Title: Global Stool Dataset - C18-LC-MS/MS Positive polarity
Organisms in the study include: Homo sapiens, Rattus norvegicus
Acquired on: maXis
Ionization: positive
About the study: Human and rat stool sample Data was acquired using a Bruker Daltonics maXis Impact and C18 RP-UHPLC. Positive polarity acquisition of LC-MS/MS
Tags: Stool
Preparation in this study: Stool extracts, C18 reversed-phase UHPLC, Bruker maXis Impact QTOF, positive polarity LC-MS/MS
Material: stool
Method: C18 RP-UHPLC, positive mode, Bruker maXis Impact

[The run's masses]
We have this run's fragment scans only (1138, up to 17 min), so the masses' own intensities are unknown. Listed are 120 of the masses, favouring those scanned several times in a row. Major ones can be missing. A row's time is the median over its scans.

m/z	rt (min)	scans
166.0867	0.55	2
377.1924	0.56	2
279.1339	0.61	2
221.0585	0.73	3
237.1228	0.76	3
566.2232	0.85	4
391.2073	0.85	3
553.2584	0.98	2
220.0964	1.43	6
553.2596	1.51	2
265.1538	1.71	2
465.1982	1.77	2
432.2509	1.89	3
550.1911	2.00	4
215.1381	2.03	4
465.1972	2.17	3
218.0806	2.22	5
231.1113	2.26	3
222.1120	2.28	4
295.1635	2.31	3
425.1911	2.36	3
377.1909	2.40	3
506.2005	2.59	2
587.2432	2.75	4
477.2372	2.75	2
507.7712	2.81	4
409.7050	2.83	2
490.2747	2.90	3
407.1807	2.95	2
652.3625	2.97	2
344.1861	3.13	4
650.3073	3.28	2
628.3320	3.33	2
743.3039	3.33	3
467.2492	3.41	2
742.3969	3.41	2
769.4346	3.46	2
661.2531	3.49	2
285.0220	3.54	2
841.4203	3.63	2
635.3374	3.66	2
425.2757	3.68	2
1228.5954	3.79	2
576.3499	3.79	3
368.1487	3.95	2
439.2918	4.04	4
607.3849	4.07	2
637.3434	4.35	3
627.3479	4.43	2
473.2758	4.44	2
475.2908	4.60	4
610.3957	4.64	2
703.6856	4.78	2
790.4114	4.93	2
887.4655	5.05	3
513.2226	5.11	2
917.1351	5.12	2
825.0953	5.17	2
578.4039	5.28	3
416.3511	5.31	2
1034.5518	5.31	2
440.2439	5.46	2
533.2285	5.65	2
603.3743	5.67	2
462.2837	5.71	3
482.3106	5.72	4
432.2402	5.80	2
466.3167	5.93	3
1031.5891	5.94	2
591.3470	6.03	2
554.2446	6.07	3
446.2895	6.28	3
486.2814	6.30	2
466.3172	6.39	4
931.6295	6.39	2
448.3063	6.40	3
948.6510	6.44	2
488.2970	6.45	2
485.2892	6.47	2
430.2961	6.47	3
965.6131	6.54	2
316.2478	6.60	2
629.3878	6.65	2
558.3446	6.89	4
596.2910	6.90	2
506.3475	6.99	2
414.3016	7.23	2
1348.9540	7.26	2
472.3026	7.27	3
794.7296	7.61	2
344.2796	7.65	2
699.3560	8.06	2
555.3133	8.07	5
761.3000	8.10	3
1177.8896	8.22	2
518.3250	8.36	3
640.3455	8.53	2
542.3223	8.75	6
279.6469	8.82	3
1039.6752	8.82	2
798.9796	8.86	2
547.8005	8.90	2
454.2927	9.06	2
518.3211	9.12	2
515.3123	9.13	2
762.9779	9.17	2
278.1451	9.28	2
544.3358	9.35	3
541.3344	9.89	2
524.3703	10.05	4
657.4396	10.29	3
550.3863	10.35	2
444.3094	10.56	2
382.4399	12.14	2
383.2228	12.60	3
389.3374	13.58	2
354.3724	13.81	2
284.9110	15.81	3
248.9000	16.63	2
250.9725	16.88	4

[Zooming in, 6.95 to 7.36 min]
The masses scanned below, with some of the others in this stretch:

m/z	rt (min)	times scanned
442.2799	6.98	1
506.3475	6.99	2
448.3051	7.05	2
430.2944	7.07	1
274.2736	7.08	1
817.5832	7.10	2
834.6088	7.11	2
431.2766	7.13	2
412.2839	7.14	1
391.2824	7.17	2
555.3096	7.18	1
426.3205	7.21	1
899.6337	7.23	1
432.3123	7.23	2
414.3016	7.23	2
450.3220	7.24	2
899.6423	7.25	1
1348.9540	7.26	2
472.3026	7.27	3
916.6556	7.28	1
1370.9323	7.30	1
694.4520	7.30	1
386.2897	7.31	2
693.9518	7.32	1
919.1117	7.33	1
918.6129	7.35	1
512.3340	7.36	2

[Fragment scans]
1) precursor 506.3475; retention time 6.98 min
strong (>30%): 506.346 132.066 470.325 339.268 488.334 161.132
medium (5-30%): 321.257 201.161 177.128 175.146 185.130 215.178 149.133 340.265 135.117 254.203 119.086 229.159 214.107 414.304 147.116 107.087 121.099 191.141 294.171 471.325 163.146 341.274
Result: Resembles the [M+H]+ spectrum of Ser-CDCA (CC(CCC(=O)NC(CO)C(=O)O)C1CCC2C3C(O)CC4CC(O)CCC4(C)C3CCC12C, m/z 480.3320); the precursor differs by +C2H2. Likely C29H47NO6, observed as [M+H]+. The formula is firmer than the structure.
Peak assignments:
- m/z 119.086 C9H11+
- m/z 132.066 C5H10NO3+
- m/z 135.117 C10H15+
- m/z 147.116 C11H15+
- m/z 149.133 C11H17+
- m/z 161.132 C12H17+
- m/z 177.128 C12H17O+
- m/z 214.107 C10H16NO4+
- m/z 215.178 C16H23+
- m/z 229.159 C16H21O+
- m/z 294.171 C16H24NO4+
- m/z 339.268 C24H35O+
- m/z 470.325 C29H44NO4+
- m/z 488.334 C29H46NO5+
- m/z 506.346 C29H48NO6+ (precursor)

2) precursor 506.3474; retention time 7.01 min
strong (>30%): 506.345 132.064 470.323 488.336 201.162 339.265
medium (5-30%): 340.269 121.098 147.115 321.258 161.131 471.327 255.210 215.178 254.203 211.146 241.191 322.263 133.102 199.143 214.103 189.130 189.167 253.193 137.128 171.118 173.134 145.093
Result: Ion formula C29H48NO6+; adduct and structure open. Confidence 0.96. Likely class: Steroids and steroid derivatives.
Peak assignments:
- m/z 132.064 C5H10NO3+
- m/z 147.115 C11H15+
- m/z 161.131 C12H17+
- m/z 201.162 C15H21+
- m/z 215.178 C16H23+
- m/z 253.193 C19H25+
- m/z 254.203 C19H26+•
- m/z 255.210 C19H27+
- m/z 322.263 C24H34+•
- m/z 339.265 C24H35O+
- m/z 470.323 C29H44NO4+
- m/z 488.336 C29H46NO5+
- m/z 506.345 C29H48NO6+ (precursor)
Ranked candidates for C29H47NO6 [M+H]+:
- CC(CCC(=O)N1CC(O)CC1C(=O)O)C1CCC2C3C(O)CC4CC(O)CCC4(C)C3CCC12C (22%)
- other (78%)

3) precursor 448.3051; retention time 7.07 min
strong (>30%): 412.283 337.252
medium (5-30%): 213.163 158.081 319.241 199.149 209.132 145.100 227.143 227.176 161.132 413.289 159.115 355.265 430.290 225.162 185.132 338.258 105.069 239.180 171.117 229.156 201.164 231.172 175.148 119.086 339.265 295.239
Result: Ion formula C26H42NO5+; adduct and structure open. Confidence 1.00.
Peak assignments:
- m/z 105.069 C8H9+
- m/z 119.086 C9H11+
- m/z 145.100 C11H13+
- m/z 158.081 C7H12NO3+
- m/z 159.115 C12H15+
- m/z 161.132 C12H17+
- m/z 171.117 C13H15+
- m/z 175.148 C13H19+
- m/z 185.132 C14H17+
- m/z 199.149 C15H19+
- m/z 201.164 C15H21+
- m/z 209.132 C16H17+
- m/z 213.163 C16H21+
- m/z 225.162 C17H21+
- m/z 227.143 C16H19O+
- m/z 239.180 C18H23+
- m/z 319.241 C24H31+
- m/z 337.252 C24H33O+
- m/z 412.283 C26H38NO3+

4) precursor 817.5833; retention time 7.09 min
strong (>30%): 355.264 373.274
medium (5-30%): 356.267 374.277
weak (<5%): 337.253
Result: Ion formula C48H81O10+; adduct and structure open. Confidence 1.00.
Peak assignments:
- m/z 337.253 C24H33O+
- m/z 355.264 C24H35O2+
- m/z 373.274 C24H37O3+

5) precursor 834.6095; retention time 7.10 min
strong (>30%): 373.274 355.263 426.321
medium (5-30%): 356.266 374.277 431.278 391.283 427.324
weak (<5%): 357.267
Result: Ion formula C48H84NO10+; adduct and structure open. Confidence 0.97.
Peak assignments:
- m/z 355.263 C24H35O2+
- m/z 373.274 C24H37O3+
- m/z 391.283 C24H39O4+
- m/z 426.321 C24H44NO5+
- m/z 431.278 C26H39O5+

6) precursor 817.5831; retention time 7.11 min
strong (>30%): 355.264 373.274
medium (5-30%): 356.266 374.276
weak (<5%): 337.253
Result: Ion formula C48H81O10+; adduct and structure open. Confidence 1.00. Likely class: Steroids and steroid derivatives.
Peak assignments:
- m/z 337.253 C24H33O+
- m/z 355.264 C24H35O2+
- m/z 373.274 C24H37O3+

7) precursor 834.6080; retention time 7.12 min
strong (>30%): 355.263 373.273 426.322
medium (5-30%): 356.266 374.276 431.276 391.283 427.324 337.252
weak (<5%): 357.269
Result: Ion formula C48H84NO10+; adduct and structure open. Confidence 0.97. Likely class: Steroids and steroid derivatives.
Peak assignments:
- m/z 337.252 C24H33O+
- m/z 355.263 C24H35O2+
- m/z 373.273 C24H37O3+
- m/z 391.283 C24H39O4+
- m/z 426.322 C24H44NO5+
- m/z 431.276 C26H39O5+

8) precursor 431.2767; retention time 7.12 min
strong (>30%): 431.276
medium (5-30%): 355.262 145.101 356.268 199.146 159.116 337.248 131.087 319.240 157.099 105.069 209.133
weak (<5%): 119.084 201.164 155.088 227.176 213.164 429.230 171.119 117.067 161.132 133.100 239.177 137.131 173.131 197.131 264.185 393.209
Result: C24H40NaO5+; most likely C24H40O5 as [M+Na]+. No structure assigned. Confidence 1.00.
Peak assignments:
- m/z 105.069 C8H9+
- m/z 119.084 C9H11+
- m/z 133.100 C10H13+
- m/z 137.131 C10H17+
- m/z 145.101 C11H13+
- m/z 159.116 C12H15+
- m/z 161.132 C12H17+
- m/z 201.164 C15H21+
- m/z 209.133 C16H17+
- m/z 213.164 C16H21+
- m/z 337.248 C22H34NaO+
- m/z 431.276 C24H40NaO5+ (precursor)
Ranked candidates for C24H40O5 [M+Na]+:
- cholic acid, CC(CCC(=O)O)C1CCC2C3C(O)CC4CC(O)CCC4(C)C3CC(O)C12C (21%)
- Muricholic acid, CC(CCC(=O)O)C1CCC2C3C(O)C(O)C4CC(O)CCC4(C)C3CCC12C (15%)
- 1,3,12-Trihydroxycholan-24-oic acid, CC(CCC(=O)O)C1CCC2C3CCC4CC(O)CC(O)C4(C)C3CC(O)C12C (14%)
- CC(CCC(=O)O)C1CCC2C3C(O)CC4CC(O)CCC4(C)C3C(O)CC12C (7%)
- 3a,4b,7a-trihydroxy-5b-cholanoic acid, CC(CCC(=O)O)C1CCC2C3C(O)CC4C(O)C(O)CCC4(C)C3CCC12C (6%)
- other (37%)

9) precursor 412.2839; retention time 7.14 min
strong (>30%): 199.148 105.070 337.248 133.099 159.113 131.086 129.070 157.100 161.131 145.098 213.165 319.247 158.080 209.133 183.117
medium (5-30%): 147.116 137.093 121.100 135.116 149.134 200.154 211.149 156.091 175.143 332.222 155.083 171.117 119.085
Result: Ion formula C26H38NO3+; adduct and structure open. May be an in-source fragment. Confidence 0.97.
Peak assignments:
- m/z 105.070 C8H9+
- m/z 119.085 C9H11+
- m/z 129.070 C10H9+
- m/z 131.086 C10H11+
- m/z 135.116 C10H15+
- m/z 147.116 C11H15+
- m/z 157.100 C12H13+
- m/z 158.080 C7H12NO3+
- m/z 161.131 C12H17+
- m/z 171.117 C13H15+
- m/z 183.117 C14H15+
- m/z 199.148 C15H19+
- m/z 209.133 C16H17+
- m/z 211.149 C16H19+
- m/z 332.222 C20H30NO3+

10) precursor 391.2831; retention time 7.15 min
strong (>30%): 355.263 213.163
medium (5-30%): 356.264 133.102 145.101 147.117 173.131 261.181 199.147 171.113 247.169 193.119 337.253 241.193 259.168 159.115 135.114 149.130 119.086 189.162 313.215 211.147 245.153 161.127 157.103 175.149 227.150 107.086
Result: Elutes with scan 8, and the two masses fit one molecule, C24H40O5, as [M+Na]+ there and [M+H-H2O]+ here. The ion is then C24H39O4+.
Peak assignments:
- m/z 107.086 C8H11+
- m/z 119.086 C9H11+
- m/z 145.101 C11H13+
- m/z 147.117 C11H15+
- m/z 173.131 C13H17+
- m/z 175.149 C13H19+
- m/z 199.147 C15H19+
- m/z 211.147 C16H19+
- m/z 213.163 C16H21+
- m/z 241.193 C18H25+
- m/z 245.153 C16H21O2+
- m/z 247.169 C16H23O2+
- m/z 259.168 C17H23O2+
- m/z 313.215 C21H29O2+
- m/z 337.253 C24H33O+
- m/z 355.263 C24H35O2+

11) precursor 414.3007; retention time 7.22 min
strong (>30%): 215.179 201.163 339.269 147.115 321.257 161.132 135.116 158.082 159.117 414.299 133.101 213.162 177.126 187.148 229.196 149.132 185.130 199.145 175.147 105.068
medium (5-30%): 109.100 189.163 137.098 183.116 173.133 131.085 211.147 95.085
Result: Ion formula C26H40NO3+; adduct and structure open. Confidence 1.00. Likely class: Steroids and steroid derivatives. May be an in-source fragment.
Peak assignments:
- m/z 95.085 C7H11+
- m/z 109.100 C8H13+
- m/z 131.085 C10H11+
- m/z 133.101 C10H13+
- m/z 135.116 C10H15+
- m/z 149.132 C11H17+
- m/z 158.082 C7H12NO3+
- m/z 159.117 C12H15+
- m/z 161.132 C12H17+
- m/z 173.133 C13H17+
- m/z 175.147 C13H19+
- m/z 177.126 C12H17O+
- m/z 183.116 C14H15+
- m/z 187.148 C14H19+
- m/z 189.163 C14H21+
- m/z 201.163 C15H21+
- m/z 211.147 C16H19+
- m/z 213.162 C16H21+
- m/z 215.179 C16H23+
- m/z 229.196 C17H25+
- m/z 321.257 C24H33+
- m/z 339.269 C24H35O+
- m/z 414.299 C26H40NO3+ (precursor)

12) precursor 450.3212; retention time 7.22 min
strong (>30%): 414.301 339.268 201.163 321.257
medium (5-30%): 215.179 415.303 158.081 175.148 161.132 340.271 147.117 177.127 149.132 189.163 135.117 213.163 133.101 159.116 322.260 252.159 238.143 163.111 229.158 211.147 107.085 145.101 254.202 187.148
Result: Ion formula C26H44NO5+; adduct and structure open. Confidence 1.00. Likely class: Steroids and steroid derivatives. May be an in-source fragment.
Peak assignments:
- m/z 107.085 C8H11+
- m/z 133.101 C10H13+
- m/z 135.117 C10H15+
- m/z 145.101 C11H13+
- m/z 147.117 C11H15+
- m/z 149.132 C11H17+
- m/z 158.081 C7H12NO3+
- m/z 159.116 C12H15+
- m/z 161.132 C12H17+
- m/z 163.111 C11H15O+
- m/z 175.148 C13H19+
- m/z 177.127 C12H17O+
- m/z 187.148 C14H19+
- m/z 189.163 C14H21+
- m/z 201.163 C15H21+
- m/z 211.147 C16H19+
- m/z 213.163 C16H21+
- m/z 215.179 C16H23+
- m/z 229.158 C16H21O+
- m/z 238.143 C13H20NO3+
- m/z 252.159 C14H22NO3+
- m/z 321.257 C24H33+
- m/z 339.268 C24H35O+
- m/z 414.301 C26H40NO3+

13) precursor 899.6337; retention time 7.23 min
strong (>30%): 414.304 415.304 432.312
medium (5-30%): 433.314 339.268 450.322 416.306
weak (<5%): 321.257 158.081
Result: Ion formula C52H87N2O10+; adduct and structure open. Confidence 1.00. Likely class: Steroids and steroid derivatives.
Peak assignments:
- m/z 158.081 C7H12NO3+
- m/z 321.257 C24H33+
- m/z 339.268 C24H35O+
- m/z 414.304 C29H38N2+•
- m/z 415.304 C23H43O6+
- m/z 450.322 C26H44NO5+

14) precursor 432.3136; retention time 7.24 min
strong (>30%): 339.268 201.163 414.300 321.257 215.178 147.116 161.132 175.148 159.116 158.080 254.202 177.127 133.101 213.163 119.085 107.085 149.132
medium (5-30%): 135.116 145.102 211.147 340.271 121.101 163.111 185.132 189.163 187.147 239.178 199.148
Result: Ion formula C26H42NO4+; adduct and structure open. Confidence 1.00. Likely class: Steroids and steroid derivatives. May be an in-source fragment.
Peak assignments:
- m/z 107.085 C8H11+
- m/z 119.085 C9H11+
- m/z 121.101 C9H13+
- m/z 133.101 C10H13+
- m/z 135.116 C10H15+
- m/z 145.102 C11H13+
- m/z 147.116 C11H15+
- m/z 149.132 C11H17+
- m/z 158.080 C7H12NO3+
- m/z 159.116 C12H15+
- m/z 161.132 C12H17+
- m/z 163.111 C11H15O+
- m/z 175.148 C13H19+
- m/z 177.127 C12H17O+
- m/z 185.132 C14H17+
- m/z 187.147 C14H19+
- m/z 189.163 C14H21+
- m/z 199.148 C15H19+
- m/z 201.163 C15H21+
- m/z 211.147 C16H19+
- m/z 213.163 C16H21+
- m/z 215.178 C16H23+
- m/z 239.178 C18H23+
- m/z 254.202 C19H26+•
- m/z 321.257 C24H33+
- m/z 339.268 C24H35O+
- m/z 414.300 C26H40NO3+

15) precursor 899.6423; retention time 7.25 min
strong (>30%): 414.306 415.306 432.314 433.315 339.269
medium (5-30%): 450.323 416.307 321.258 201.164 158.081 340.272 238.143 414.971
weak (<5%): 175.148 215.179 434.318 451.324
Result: Ion formula C52H87N2O10+; adduct and structure open. Confidence 1.00.
Peak assignments:
- m/z 158.081 C7H12NO3+
- m/z 175.148 C13H19+
- m/z 201.164 C15H21+
- m/z 215.179 C16H23+
- m/z 238.143 C13H20NO3+
- m/z 321.258 C24H33+
- m/z 339.269 C24H35O+
- m/z 415.306 C23H43O6+
- m/z 432.314 C29H40N2O+•

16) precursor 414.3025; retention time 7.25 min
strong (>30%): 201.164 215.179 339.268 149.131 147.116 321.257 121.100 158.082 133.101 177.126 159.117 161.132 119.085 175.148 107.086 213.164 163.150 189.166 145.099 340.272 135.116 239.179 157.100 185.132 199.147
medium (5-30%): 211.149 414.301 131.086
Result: Ion formula C26H40NO3+; adduct and structure open. Confidence 1.00. Likely class: Steroids and steroid derivatives. May be an in-source fragment.
Peak assignments:
- m/z 107.086 C8H11+
- m/z 119.085 C9H11+
- m/z 121.100 C9H13+
- m/z 131.086 C10H11+
- m/z 133.101 C10H13+
- m/z 135.116 C10H15+
- m/z 147.116 C11H15+
- m/z 157.100 C12H13+
- m/z 158.082 C7H12NO3+
- m/z 159.117 C12H15+
- m/z 161.132 C12H17+
- m/z 175.148 C13H19+
- m/z 177.126 C12H17O+
- m/z 185.132 C14H17+
- m/z 199.147 C15H19+
- m/z 201.164 C15H21+
- m/z 211.149 C16H19+
- m/z 213.164 C16H21+
- m/z 215.179 C16H23+
- m/z 239.179 C18H23+
- m/z 321.257 C24H33+
- m/z 339.268 C24H35O+
- m/z 414.301 C26H40NO3+ (precursor)

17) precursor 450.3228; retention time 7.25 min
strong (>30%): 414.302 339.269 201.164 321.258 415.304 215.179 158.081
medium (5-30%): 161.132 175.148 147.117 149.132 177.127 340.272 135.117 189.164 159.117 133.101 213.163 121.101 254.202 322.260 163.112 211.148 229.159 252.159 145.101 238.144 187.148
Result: Ion formula C26H44NO5+; adduct and structure open. Confidence 1.00. Likely class: Steroids and steroid derivatives. May be an in-source fragment.
Peak assignments:
- m/z 121.101 C9H13+
- m/z 133.101 C10H13+
- m/z 135.117 C10H15+
- m/z 145.101 C11H13+
- m/z 147.117 C11H15+
- m/z 149.132 C11H17+
- m/z 158.081 C7H12NO3+
- m/z 159.117 C12H15+
- m/z 161.132 C12H17+
- m/z 163.112 C11H15O+
- m/z 175.148 C13H19+
- m/z 177.127 C12H17O+
- m/z 187.148 C14H19+
- m/z 189.164 C14H21+
- m/z 201.164 C15H21+
- m/z 211.148 C16H19+
- m/z 213.163 C16H21+
- m/z 215.179 C16H23+
- m/z 229.159 C16H21O+
- m/z 238.144 C13H20NO3+
- m/z 252.159 C14H22NO3+
- m/z 254.202 C19H26+•
- m/z 321.258 C24H33+
- m/z 339.269 C24H35O+
- m/z 414.302 C26H40NO3+

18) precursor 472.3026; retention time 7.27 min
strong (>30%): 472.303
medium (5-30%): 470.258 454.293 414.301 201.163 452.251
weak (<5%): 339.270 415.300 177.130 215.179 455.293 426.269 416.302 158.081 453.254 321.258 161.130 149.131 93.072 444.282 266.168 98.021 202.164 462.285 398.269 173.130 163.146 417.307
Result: Ion formula C26H43NNaO5+; adduct and structure open.

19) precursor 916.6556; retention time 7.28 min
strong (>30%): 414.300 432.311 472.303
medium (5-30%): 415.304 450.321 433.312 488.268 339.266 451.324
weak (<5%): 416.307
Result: Best ion formula, uncertain: C52H90N3O10+. This ion alone may not settle the call. Confidence 0.84.
Peak assignments:
- m/z 339.266 C24H35O+
- m/z 414.300 C26H40NO3+
- m/z 432.311 C26H42NO4+
- m/z 450.321 C26H44NO5+
- m/z 488.268 C33H34N3O+

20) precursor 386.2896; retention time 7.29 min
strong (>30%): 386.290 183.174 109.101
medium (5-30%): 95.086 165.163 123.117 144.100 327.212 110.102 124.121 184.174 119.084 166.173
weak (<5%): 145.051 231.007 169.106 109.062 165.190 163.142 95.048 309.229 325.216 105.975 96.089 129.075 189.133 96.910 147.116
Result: C21H40NO5+; most likely C21H39NO5 as [M+H]+. No structure assigned. Confidence 0.78.
Peak assignments:
- m/z 95.048 C6H7O+
- m/z 95.086 C7H11+
- m/z 109.101 C8H13+
- m/z 119.084 C9H11+
- m/z 123.117 C9H15+
- m/z 144.100 C7H14NO2+
- m/z 147.116 C11H15+
- m/z 165.163 C12H21+
- m/z 183.174 C12H23O+
- m/z 386.290 C21H40NO5+ (precursor)

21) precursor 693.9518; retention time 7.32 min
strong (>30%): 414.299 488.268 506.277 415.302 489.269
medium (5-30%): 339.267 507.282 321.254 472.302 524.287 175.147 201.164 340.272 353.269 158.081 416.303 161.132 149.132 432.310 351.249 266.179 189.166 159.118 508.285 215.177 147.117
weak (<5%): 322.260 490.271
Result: Small ions: 161.132 C12H17+, 149.132 C11H17+, 147.117 C11H15+. No formula scored well. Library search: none.

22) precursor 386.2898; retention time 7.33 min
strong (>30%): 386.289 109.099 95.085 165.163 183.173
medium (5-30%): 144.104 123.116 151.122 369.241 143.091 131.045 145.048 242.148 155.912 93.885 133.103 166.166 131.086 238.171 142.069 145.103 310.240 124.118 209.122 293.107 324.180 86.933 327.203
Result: Best ion formula, uncertain: C21H40NO5+.

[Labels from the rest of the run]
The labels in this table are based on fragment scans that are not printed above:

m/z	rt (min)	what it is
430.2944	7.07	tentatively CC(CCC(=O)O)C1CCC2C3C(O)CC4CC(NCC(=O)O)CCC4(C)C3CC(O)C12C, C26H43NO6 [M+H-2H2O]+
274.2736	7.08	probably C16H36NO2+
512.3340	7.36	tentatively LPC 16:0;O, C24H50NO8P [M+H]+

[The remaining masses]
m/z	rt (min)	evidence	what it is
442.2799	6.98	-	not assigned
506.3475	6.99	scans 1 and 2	probably C29H47NO6 [M+H]+
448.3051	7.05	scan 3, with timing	probably [M+H-H2O]+ of the molecule that gives 430.2944 (C26H43NO6)
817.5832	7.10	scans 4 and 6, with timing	probably [2M+H]+ of the molecule that gives 431.2766 (C24H40O5)
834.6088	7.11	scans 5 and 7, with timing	probably [2M+NH4]+ of the molecule that gives 431.2766 (C24H40O5)
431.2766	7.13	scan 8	probably C24H40O5 [M+Na]+
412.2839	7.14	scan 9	probably C26H38NO3+
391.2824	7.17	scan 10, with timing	probably [M+H-H2O]+ of the molecule that gives 431.2766 (C24H40O5)
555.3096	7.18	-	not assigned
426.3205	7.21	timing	probably [M+NH4]+ of the molecule that gives 431.2766 (C24H40O5)
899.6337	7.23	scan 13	C52H87N2O10+
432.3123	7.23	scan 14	C26H42NO4+
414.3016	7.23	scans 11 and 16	C26H40NO3+
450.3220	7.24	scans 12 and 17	C26H44NO5+
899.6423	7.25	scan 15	C52H87N2O10+
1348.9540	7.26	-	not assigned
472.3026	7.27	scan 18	probably C26H43NNaO5+
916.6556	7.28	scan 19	tentatively C52H90N3O10+
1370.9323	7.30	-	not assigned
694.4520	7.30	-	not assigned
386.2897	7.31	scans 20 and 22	probably C21H39NO5 [M+H]+
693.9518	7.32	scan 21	not assigned
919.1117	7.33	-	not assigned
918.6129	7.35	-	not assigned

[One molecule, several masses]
- At 7.07 min, 2 masses probably come from one molecule, tentatively CC(CCC(=O)O)C1CCC2C3C(O)CC4CC(NCC(=O)O)CCC4(C)C3CC(O)C12C (C26H43NO6): 430.2944 [M+H-2H2O]+ and 448.3051 [M+H-H2O]+.
- At 7.13 min, 5 masses probably come from one molecule, C24H40O5: 431.2766 [M+Na]+, 426.3205 [M+NH4]+, 391.2824 [M+H-H2O]+, 817.5832 [2M+H]+ and 834.6088 [2M+NH4]+.